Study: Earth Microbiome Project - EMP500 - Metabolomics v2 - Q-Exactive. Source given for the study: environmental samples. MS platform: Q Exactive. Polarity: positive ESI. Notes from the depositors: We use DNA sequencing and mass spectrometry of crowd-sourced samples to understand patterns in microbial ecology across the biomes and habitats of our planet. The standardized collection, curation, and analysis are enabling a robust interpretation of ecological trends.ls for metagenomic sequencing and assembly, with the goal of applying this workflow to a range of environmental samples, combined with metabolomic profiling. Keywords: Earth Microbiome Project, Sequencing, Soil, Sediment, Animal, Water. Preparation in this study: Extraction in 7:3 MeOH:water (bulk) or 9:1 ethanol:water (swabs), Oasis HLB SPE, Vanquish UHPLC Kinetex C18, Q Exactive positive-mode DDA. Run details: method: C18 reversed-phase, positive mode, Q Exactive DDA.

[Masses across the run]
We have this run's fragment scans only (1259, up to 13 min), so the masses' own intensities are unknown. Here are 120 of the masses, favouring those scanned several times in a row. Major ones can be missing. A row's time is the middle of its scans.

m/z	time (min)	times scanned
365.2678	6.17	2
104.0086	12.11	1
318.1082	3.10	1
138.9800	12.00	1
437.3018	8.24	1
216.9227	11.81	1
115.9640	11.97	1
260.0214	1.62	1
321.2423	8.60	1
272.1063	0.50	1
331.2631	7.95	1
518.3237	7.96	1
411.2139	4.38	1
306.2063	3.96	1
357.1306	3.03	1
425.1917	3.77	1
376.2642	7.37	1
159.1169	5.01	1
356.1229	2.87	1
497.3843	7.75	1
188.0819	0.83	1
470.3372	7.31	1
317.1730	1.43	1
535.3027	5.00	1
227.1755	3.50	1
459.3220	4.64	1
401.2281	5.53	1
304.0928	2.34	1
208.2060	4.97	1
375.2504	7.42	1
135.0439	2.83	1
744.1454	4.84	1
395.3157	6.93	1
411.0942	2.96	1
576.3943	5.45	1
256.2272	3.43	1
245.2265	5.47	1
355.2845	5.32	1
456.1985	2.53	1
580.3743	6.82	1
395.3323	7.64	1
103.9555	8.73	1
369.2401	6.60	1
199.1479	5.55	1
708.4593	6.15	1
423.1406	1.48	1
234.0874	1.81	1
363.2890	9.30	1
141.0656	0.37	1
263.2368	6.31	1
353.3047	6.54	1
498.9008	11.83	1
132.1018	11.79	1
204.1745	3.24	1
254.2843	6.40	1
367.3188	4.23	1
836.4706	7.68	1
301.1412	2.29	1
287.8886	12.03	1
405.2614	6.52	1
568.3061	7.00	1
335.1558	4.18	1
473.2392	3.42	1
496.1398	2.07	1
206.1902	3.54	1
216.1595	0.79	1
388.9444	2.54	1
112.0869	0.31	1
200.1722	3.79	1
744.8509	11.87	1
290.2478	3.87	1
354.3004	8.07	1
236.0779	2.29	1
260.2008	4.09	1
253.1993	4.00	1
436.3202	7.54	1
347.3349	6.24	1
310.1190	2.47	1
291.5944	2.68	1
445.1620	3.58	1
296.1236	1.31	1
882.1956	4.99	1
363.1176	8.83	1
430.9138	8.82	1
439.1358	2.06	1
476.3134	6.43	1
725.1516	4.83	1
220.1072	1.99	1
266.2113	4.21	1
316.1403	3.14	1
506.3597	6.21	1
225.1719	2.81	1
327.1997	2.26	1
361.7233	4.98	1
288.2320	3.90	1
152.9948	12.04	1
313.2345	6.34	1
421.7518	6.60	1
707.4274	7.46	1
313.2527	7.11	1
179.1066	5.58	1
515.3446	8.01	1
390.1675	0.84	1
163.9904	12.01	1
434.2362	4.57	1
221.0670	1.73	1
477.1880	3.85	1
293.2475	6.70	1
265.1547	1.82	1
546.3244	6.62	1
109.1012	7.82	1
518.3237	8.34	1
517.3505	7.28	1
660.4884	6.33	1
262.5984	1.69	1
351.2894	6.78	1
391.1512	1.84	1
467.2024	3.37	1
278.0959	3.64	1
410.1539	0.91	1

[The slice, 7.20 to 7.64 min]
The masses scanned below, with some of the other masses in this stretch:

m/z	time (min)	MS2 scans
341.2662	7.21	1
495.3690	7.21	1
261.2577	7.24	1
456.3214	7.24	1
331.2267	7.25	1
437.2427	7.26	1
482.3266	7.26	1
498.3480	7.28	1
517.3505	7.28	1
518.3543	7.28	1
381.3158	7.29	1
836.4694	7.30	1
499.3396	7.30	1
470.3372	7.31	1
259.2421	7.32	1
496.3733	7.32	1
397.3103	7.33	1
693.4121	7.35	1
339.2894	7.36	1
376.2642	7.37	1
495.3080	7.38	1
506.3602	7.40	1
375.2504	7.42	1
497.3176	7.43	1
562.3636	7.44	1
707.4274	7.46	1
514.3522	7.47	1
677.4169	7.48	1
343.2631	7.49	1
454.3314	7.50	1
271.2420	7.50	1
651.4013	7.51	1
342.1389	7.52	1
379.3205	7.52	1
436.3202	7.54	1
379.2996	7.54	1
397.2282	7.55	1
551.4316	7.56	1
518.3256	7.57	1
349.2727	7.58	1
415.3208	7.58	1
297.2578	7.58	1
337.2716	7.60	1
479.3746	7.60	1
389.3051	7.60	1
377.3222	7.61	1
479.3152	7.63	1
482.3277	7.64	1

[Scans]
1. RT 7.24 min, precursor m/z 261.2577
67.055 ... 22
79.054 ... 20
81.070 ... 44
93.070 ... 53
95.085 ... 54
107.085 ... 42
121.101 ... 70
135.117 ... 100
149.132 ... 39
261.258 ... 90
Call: Composition C19H33+; not identified further.
Peaks: m/z 67.055 C5H7+ (C14H26 lost); m/z 79.054 C6H7+ (C13H26 lost); m/z 81.070 C6H9+ (C13H24 lost); m/z 93.070 C7H9+ (C12H24 lost); m/z 95.085 C7H11+ (C12H22 lost); m/z 107.085 C8H11+ (C11H22 lost); m/z 121.101 C9H13+ (C10H20 lost); m/z 135.117 C10H15+ (C9H18 lost); m/z 149.132 C11H17+ (C8H16 lost); m/z 261.258 precursor

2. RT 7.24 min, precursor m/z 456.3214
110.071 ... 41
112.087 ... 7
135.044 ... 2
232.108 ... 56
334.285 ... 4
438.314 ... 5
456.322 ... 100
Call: Tentative composition C27H42N3O3+.
Peaks: m/z 110.071 C5H8N3+; m/z 112.087 C5H10N3+; m/z 135.044 C8H7O2+; m/z 232.108 C12H14N3O2+; m/z 334.285 C20H36N3O+ (C7H6O2 lost); m/z 456.322 precursor

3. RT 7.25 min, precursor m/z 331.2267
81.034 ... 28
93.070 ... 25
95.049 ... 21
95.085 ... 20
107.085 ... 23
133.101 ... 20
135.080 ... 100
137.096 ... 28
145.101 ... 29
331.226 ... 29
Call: Composition C21H31O3+; not identified further.
Peaks: m/z 81.034 C5H5O+; m/z 93.070 C7H9+; m/z 95.049 C6H7O+; m/z 95.085 C7H11+; m/z 107.085 C8H11+; m/z 133.101 C10H13+ (C11H18O3 lost); m/z 135.080 C9H11O+ (C12H20O2 lost); m/z 137.096 C9H13O+ (C12H18O2 lost); m/z 145.101 C11H13+ (C10H18O3 lost); m/z 331.226 precursor

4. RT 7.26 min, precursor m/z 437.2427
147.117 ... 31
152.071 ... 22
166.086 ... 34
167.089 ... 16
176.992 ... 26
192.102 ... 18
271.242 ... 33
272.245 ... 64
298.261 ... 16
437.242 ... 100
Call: Low-mass fragments fit 166.086 C9H12NO2+, 152.071 C8H10NO2+, 147.117 C11H15+.

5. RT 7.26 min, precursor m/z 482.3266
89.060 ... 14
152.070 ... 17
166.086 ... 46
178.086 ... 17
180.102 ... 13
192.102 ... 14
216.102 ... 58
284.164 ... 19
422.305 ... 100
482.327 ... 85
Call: Composition C30H44NO4+; not identified further.
Peaks: m/z 152.070 C8H10NO2+; m/z 166.086 C9H12NO2+; m/z 178.086 C10H12NO2+; m/z 180.102 C10H14NO2+; m/z 192.102 C11H14NO2+; m/z 216.102 C13H14NO2+; m/z 284.164 C18H22NO2+ (C12H22O2 lost); m/z 422.305 C28H40NO2+ (C2H4O2 lost); m/z 482.327 precursor

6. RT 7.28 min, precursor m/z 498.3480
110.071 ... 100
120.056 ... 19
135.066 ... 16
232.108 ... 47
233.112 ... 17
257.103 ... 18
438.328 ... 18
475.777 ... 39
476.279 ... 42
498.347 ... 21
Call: Low-mass fragments fit 135.066 C6H7N4+, 120.056 C6H6N3+, 110.071 C5H8N3+. Often a marker: 110.071 (histidine immonium); isomers are possible.

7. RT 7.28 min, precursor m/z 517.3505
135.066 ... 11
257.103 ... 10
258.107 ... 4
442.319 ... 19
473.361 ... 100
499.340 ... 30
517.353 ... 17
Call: Tentative composition C29H50NaO6+. Another ion of the same compound would help confirm this.
Peaks: m/z 473.361 C28H50NaO4+ (CO2 lost); m/z 499.340 C29H48NaO5+ (H2O lost); m/z 517.353 precursor

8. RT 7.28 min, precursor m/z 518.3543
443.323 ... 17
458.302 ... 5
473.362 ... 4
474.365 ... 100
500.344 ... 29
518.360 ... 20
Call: Neutral losses: H2O to 500.344, CO2 to 474.365, C2H5NO2 to 443.323.

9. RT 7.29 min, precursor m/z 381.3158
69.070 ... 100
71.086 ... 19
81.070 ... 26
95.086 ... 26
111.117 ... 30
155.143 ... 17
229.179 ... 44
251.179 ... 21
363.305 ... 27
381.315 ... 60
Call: Composition C27H41O+; not identified further.
Peaks: m/z 69.070 C5H9+; m/z 71.086 C5H11+; m/z 81.070 C6H9+; m/z 95.086 C7H11+; m/z 111.117 C8H15+; m/z 155.143 C10H19O+; m/z 251.179 C19H23+ (C8H18O lost); m/z 363.305 C27H39+ (H2O lost); m/z 381.315 precursor

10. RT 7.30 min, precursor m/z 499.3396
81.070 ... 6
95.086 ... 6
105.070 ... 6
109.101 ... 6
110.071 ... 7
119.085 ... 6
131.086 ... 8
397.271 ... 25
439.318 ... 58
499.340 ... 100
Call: Tentative composition C29H48NaO5+.
Peaks: m/z 81.070 C6H9+; m/z 95.086 C7H11+; m/z 105.070 C8H9+; m/z 109.101 C8H13+; m/z 119.085 C9H11+; m/z 131.086 C10H11+; m/z 397.271 C24H38NaO3+ (C5H10O2 lost); m/z 439.318 C27H44NaO3+ (C2H4O2 lost); m/z 499.340 precursor
Ranked candidates for C29H48O5 [M+Na]+: CC(=O)OC1CC2CC(O)CCC2(C)C2CCC3(C)C(C(C)CCC(=O)OC(C)C)CCC3C12 0.07; CC(=O)OC1CCC2(C)C(C1)C(O)C=C1C3CCC(C(C)CCCC(C)C)C3(C)CC(O)C12O 0.03; not listed 0.90

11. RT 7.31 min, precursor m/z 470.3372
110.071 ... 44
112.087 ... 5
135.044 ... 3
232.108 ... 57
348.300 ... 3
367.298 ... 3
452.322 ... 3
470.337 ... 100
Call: Likely formula C28H43N3O3 ([M+H]+, ion C28H44N3O3+).
Peaks: m/z 110.071 C5H8N3+; m/z 112.087 C5H10N3+; m/z 135.044 C8H7O2+; m/z 232.108 C12H14N3O2+; m/z 348.300 C21H38N3O+ (C7H6O2 lost); m/z 470.337 precursor
Ranked candidates for C28H43N3O3 [M+H]+: CCCCCCCCCCCCCCCC(=O)NC(Cc1cnc[nH]1)C(=O)Oc1ccccc1 (in silico) 0.11; not listed 0.89

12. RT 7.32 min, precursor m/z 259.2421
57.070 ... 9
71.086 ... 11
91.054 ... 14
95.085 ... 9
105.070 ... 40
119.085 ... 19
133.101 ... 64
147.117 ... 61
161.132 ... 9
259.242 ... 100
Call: Composition C19H31+; not identified further.
Peaks: m/z 57.070 C4H9+; m/z 71.086 C5H11+ (C14H20 lost); m/z 91.054 C7H7+ (C12H24 lost); m/z 95.085 C7H11+ (C12H20 lost); m/z 105.070 C8H9+ (C11H22 lost); m/z 119.085 C9H11+ (C10H20 lost); m/z 133.101 C10H13+ (C9H18 lost); m/z 147.117 C11H15+ (C8H16 lost); m/z 161.132 C12H17+ (C7H14 lost); m/z 259.242 precursor

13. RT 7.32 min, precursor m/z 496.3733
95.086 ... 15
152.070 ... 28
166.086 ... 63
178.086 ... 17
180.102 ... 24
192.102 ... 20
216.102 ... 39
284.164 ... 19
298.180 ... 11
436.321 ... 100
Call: Low-mass fragments fit 166.086 C9H12NO2+, 152.070 C8H10NO2+, 95.086 C7H11+.

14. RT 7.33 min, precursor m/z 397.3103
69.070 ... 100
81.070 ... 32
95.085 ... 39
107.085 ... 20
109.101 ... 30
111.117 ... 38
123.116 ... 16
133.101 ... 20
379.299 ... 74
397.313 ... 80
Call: Composition C27H41O2+; not identified further. Likely class: Steroids and steroid derivatives.
Peaks: m/z 69.070 C5H9+; m/z 81.070 C6H9+; m/z 95.085 C7H11+; m/z 107.085 C8H11+; m/z 109.101 C8H13+; m/z 111.117 C8H15+; m/z 123.116 C9H15+; m/z 133.101 C10H13+; m/z 379.299 C27H39O+ (H2O lost); m/z 397.313 precursor

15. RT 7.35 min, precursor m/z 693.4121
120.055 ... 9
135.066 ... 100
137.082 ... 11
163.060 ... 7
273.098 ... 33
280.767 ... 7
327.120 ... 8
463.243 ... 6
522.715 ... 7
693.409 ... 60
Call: Low-mass fragments fit 163.060 C6H11O5+, 137.082 C6H9N4+, 135.066 C6H7N4+, 120.055 C6H6N3+.

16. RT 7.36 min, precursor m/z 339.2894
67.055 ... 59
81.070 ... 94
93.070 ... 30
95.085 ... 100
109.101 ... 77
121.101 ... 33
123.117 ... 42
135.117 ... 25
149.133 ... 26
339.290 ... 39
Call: Composition C21H39O3+; not identified further.
Peaks: m/z 67.055 C5H7+; m/z 81.070 C6H9+; m/z 93.070 C7H9+; m/z 95.085 C7H11+; m/z 109.101 C8H13+; m/z 121.101 C9H13+; m/z 123.117 C9H15+; m/z 135.117 C10H15+; m/z 149.133 C11H17+ (C10H22O3 lost); m/z 339.290 precursor

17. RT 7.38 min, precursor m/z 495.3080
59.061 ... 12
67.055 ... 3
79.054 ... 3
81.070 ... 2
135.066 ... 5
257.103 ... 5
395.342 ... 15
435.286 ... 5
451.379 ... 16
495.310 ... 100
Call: Tentative composition C29H44NaO5+. Another ion of the same compound would help confirm this.

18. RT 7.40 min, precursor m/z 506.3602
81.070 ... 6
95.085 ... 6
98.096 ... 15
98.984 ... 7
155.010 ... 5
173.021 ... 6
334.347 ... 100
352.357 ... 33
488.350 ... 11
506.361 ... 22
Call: Tentatively the lipid LPE O-21:2 (C26H52NO6P, [M+H]+).
Peaks: m/z 81.070 C6H9+; m/z 95.085 C7H11+; m/z 98.096 C6H12N+; m/z 98.984 H4O4P+; m/z 155.010 C3H8O5P+; m/z 173.021 C3H10O6P+; m/z 334.347 C23H44N+ (C3H9O6P lost); m/z 352.357 C23H46NO+ (C3H7O5P lost); m/z 488.350 C26H51NO5P+ (H2O lost); m/z 506.361 precursor

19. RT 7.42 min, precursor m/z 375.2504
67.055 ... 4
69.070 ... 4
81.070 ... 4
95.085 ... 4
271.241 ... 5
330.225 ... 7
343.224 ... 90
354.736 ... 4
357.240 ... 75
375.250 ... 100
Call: Likely formula C21H36O4 ([M+Na]+, ion C21H36NaO4+).
Peaks: m/z 67.055 C5H7+; m/z 69.070 C5H9+; m/z 81.070 C6H9+; m/z 95.085 C7H11+; m/z 343.224 C20H32NaO3+ (CH4O lost); m/z 357.240 C21H34NaO3+ (H2O lost); m/z 375.250 precursor

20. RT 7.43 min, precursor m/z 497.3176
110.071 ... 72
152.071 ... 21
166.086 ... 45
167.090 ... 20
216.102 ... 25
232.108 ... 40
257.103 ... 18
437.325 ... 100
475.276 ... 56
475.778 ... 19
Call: Low-mass fragments fit 166.086 C9H12NO2+, 152.071 C8H10NO2+, 110.071 C5H8N3+. Often a marker: 110.071 (histidine immonium); isomers are possible.

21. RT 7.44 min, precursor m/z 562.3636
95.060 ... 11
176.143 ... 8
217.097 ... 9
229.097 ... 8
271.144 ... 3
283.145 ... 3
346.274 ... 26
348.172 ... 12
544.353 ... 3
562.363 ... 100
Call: Neutral losses: H2O to 544.353. Low-mass fragments fit 95.060 C5H7N2+.

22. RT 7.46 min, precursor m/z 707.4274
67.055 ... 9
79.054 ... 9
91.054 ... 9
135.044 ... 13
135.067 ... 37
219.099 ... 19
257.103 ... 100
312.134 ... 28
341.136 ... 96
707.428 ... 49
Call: Low-mass fragments fit 135.067 C6H7N4+, 91.054 C7H7+, 79.054 C6H7+, 67.055 C5H7+.

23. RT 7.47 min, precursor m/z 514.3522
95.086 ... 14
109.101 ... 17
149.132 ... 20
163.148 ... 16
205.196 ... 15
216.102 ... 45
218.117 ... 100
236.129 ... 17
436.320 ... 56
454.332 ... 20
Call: Composition C31H48NO5+; not identified further.
Peaks: m/z 95.086 C7H11+; m/z 109.101 C8H13+; m/z 149.132 C11H17+; m/z 163.148 C12H19+; m/z 216.102 C13H14NO2+; m/z 218.117 C13H16NO2+; m/z 236.129 C13H18NO3+; m/z 436.320 C29H42NO2+ (C2H6O3 lost); m/z 454.332 C29H44NO3+ (C2H4O2 lost)

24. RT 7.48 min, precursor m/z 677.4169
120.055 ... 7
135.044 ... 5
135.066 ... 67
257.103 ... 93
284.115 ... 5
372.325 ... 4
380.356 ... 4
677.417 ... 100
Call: Low-mass fragments fit 135.066 C6H7N4+, 120.055 C6H6N3+.

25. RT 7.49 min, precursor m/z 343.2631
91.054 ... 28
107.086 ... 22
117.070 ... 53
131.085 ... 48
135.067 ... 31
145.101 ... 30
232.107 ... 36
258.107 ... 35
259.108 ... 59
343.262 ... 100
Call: Tentative composition C23H35O2+.
Peaks: m/z 91.054 C7H7+; m/z 107.086 C8H11+; m/z 117.070 C9H9+; m/z 131.085 C10H11+; m/z 145.101 C11H13+ (C12H22O2 lost); m/z 343.262 precursor

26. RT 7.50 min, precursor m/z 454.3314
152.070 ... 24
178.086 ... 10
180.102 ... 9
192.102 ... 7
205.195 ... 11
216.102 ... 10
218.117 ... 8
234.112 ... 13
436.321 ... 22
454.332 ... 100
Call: Composition C29H44NO3+; not identified further.
Peaks: m/z 152.070 C8H10NO2+; m/z 178.086 C10H12NO2+; m/z 180.102 C10H14NO2+; m/z 192.102 C11H14NO2+; m/z 205.195 C15H25+; m/z 216.102 C13H14NO2+; m/z 218.117 C13H16NO2+; m/z 234.112 C13H16NO3+; m/z 436.321 C29H42NO2+ (H2O lost); m/z 454.332 precursor

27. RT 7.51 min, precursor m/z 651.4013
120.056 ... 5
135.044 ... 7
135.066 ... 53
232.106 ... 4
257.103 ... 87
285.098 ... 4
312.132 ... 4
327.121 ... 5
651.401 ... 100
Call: Low-mass fragments fit 135.066 C6H7N4+, 120.056 C6H6N3+.

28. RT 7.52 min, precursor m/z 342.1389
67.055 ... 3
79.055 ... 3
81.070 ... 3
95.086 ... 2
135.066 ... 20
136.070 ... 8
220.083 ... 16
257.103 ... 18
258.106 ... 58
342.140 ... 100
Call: Tentative composition C16H17N6O3+. What was isolated is the M+1 isotope of that ion.

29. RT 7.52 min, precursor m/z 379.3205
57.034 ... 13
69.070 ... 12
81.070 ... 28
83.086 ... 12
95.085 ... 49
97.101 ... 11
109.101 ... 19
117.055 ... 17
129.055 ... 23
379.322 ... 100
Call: Tentative composition C24H43O3+.
Peaks: m/z 57.034 C3H5O+; m/z 69.070 C5H9+; m/z 81.070 C6H9+; m/z 83.086 C6H11+; m/z 95.085 C7H11+; m/z 97.101 C7H13+; m/z 109.101 C8H13+; m/z 117.055 C5H9O3+; m/z 129.055 C6H9O3+; m/z 379.322 precursor

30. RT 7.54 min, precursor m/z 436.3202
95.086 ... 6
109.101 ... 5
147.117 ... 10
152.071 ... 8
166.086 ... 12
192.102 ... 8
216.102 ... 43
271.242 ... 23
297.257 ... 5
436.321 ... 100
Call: Tentative formulas, best first: C29H42NO2+ 0.61. Assuming C29H42NO2+: assigned ions: 297.257 C22H33+, 271.242 C20H31+, 216.102 C13H14NO2+, 192.102 C11H14NO2+, 166.086 C9H12NO2+, 152.071 C8H10NO2+, 147.117 C11H15+, 109.101 C8H13+, 95.086 C7H11+.

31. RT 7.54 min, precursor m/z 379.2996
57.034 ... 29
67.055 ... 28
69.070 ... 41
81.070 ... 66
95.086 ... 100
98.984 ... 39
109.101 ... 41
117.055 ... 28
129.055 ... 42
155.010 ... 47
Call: Tentative composition C27H39O+. A better scan would help confirm this.
Peaks: m/z 57.034 C3H5O+; m/z 67.055 C5H7+; m/z 69.070 C5H9+; m/z 81.070 C6H9+; m/z 95.086 C7H11+; m/z 109.101 C8H13+

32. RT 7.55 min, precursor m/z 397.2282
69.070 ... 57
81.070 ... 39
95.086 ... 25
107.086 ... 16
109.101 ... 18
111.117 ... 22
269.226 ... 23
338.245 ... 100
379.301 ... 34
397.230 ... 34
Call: Low-mass fragments fit 111.117 C8H15+, 109.101 C8H13+, 107.086 C8H11+, 95.086 C7H11+, 81.070 C6H9+, 69.070 C5H9+.

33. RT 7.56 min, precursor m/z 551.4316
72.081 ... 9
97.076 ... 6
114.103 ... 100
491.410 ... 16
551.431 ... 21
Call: Neutral losses: C2H4O2 to 491.410. Low-mass fragments fit 114.103 C5H12N3+, 97.076 C5H9N2+, 72.081 C4H10N+. Tentative formulas, best first: C34H55N4O2+ 0.13.

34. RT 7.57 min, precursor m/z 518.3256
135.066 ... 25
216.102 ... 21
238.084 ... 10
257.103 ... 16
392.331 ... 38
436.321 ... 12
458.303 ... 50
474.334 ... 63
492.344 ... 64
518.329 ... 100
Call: Neutral losses: CO2 to 474.334, C2H4O2 to 458.303. Low-mass fragments fit 135.066 C6H7N4+.

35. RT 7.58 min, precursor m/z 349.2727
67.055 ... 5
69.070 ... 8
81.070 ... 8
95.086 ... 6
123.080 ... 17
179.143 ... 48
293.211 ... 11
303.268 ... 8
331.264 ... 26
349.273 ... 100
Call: Tentatively 12,15-Epoxy-13,14-dimethyleicosa-10,12,14-trienoic acid, CCCCCc1oc(C=CCCCCCCCCC(=O)O)c(C)c1C or a related isomer (C22H36O3, [M+H]+).
Peaks: m/z 67.055 C5H7+; m/z 69.070 C5H9+; m/z 81.070 C6H9+; m/z 95.086 C7H11+; m/z 123.080 C8H11O+; m/z 179.143 C12H19O+ (C10H18O2 lost); m/z 293.211 C18H29O3+ (C4H8 lost); m/z 303.268 C21H35O+ (CH2O2 lost); m/z 331.264 C22H35O2+ (H2O lost); m/z 349.273 precursor

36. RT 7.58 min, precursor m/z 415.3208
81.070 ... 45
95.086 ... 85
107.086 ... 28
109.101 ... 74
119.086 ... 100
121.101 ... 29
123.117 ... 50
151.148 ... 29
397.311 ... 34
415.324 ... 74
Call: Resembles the [M+H-H2O]+ spectrum of 24-oxocholesterol (LMST01010133) (CC(C)C(=O)CCC(C)C1CCC2C3CC=C4CC(O)CCC4(C)C3CCC12C, m/z 383.3308); the precursor differs by +O2. Ion formula C27H43O3+. The link is tentative.
Peaks: m/z 81.070 C6H9+; m/z 95.086 C7H11+; m/z 107.086 C8H11+; m/z 109.101 C8H13+; m/z 119.086 C9H11+; m/z 121.101 C9H13+; m/z 123.117 C9H15+; m/z 397.311 C27H41O2+ (H2O lost); m/z 415.324 precursor

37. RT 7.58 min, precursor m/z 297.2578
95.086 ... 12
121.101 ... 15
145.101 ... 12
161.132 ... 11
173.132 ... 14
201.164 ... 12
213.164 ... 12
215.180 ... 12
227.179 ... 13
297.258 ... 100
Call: Composition C22H33+; not identified further.
Peaks: m/z 95.086 C7H11+; m/z 121.101 C9H13+ (C13H20 lost); m/z 145.101 C11H13+ (C11H20 lost); m/z 161.132 C12H17+ (C10H16 lost); m/z 173.132 C13H17+ (C9H16 lost); m/z 201.164 C15H21+ (C7H12 lost); m/z 213.164 C16H21+ (C6H12 lost); m/z 215.180 C16H23+ (C6H10 lost); m/z 227.179 C17H23+ (C5H10 lost); m/z 297.258 precursor

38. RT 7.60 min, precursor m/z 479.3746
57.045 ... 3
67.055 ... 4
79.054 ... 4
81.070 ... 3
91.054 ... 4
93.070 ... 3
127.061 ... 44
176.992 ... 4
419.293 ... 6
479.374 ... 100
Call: Low-mass fragments fit 93.070 C7H9+, 91.054 C7H7+, 81.070 C6H9+, 79.054 C6H7+, 67.055 C5H7+, 57.045 C2H5N2+. Tentative formulas, best first: C30H47N4O+ 0.31.

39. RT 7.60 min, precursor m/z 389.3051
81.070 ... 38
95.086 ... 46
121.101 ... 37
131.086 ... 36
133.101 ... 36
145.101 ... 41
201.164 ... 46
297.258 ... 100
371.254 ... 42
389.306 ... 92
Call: Composition C25H41O3+; not identified further.
Peaks: m/z 81.070 C6H9+; m/z 95.086 C7H11+; m/z 121.101 C9H13+; m/z 131.086 C10H11+; m/z 133.101 C10H13+; m/z 145.101 C11H13+; m/z 201.164 C15H21+ (C10H20O3 lost); m/z 297.258 C22H33+ (C3H8O3 lost); m/z 389.306 precursor

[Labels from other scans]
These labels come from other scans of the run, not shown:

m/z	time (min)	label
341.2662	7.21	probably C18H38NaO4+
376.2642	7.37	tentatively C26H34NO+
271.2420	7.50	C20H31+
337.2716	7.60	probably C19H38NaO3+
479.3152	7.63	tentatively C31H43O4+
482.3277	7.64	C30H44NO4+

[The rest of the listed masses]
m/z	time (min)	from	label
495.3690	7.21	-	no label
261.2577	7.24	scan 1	C19H33+
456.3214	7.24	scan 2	tentatively C27H42N3O3+
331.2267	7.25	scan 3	C21H31O3+
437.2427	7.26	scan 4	no label
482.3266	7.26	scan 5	C30H44NO4+
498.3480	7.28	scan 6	no label
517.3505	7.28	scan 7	tentatively C29H50NaO6+
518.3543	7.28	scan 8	no label
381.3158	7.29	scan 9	C27H41O+
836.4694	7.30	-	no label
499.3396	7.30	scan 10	tentatively C29H48NaO5+
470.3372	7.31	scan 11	probably C28H43N3O3 [M+H]+
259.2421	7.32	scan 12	C19H31+
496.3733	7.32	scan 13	no label
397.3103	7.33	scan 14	C27H41O2+
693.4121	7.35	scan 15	no label
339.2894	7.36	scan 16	C21H39O3+
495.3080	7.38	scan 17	tentatively C29H44NaO5+
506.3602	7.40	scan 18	tentatively LPE O-21:2, C26H52NO6P [M+H]+
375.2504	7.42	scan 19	probably C21H36O4 [M+Na]+
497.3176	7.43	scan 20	no label
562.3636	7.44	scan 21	no label
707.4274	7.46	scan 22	no label
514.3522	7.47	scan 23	C31H48NO5+
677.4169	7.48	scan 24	no label
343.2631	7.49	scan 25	tentatively C23H35O2+
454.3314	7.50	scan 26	C29H44NO3+
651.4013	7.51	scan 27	no label
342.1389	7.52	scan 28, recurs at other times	perhaps an isotope peak of C16H17N6O3+ (perhaps background, or a peak's tail)
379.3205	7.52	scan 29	tentatively C24H43O3+
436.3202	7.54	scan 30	no label
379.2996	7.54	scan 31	tentatively C27H39O+
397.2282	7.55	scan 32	no label
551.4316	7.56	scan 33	no label
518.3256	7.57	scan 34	no label
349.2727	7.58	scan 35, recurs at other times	tentatively 12,15-Epoxy-13,14-dimethyleicosa-10,12,14-trienoic acid or an isomer, C22H36O3 [M+H]+ (perhaps background, or a peak's tail)
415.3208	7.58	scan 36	C27H43O3+
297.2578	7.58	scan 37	C22H33+
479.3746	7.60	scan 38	no label
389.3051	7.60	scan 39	C25H41O3+
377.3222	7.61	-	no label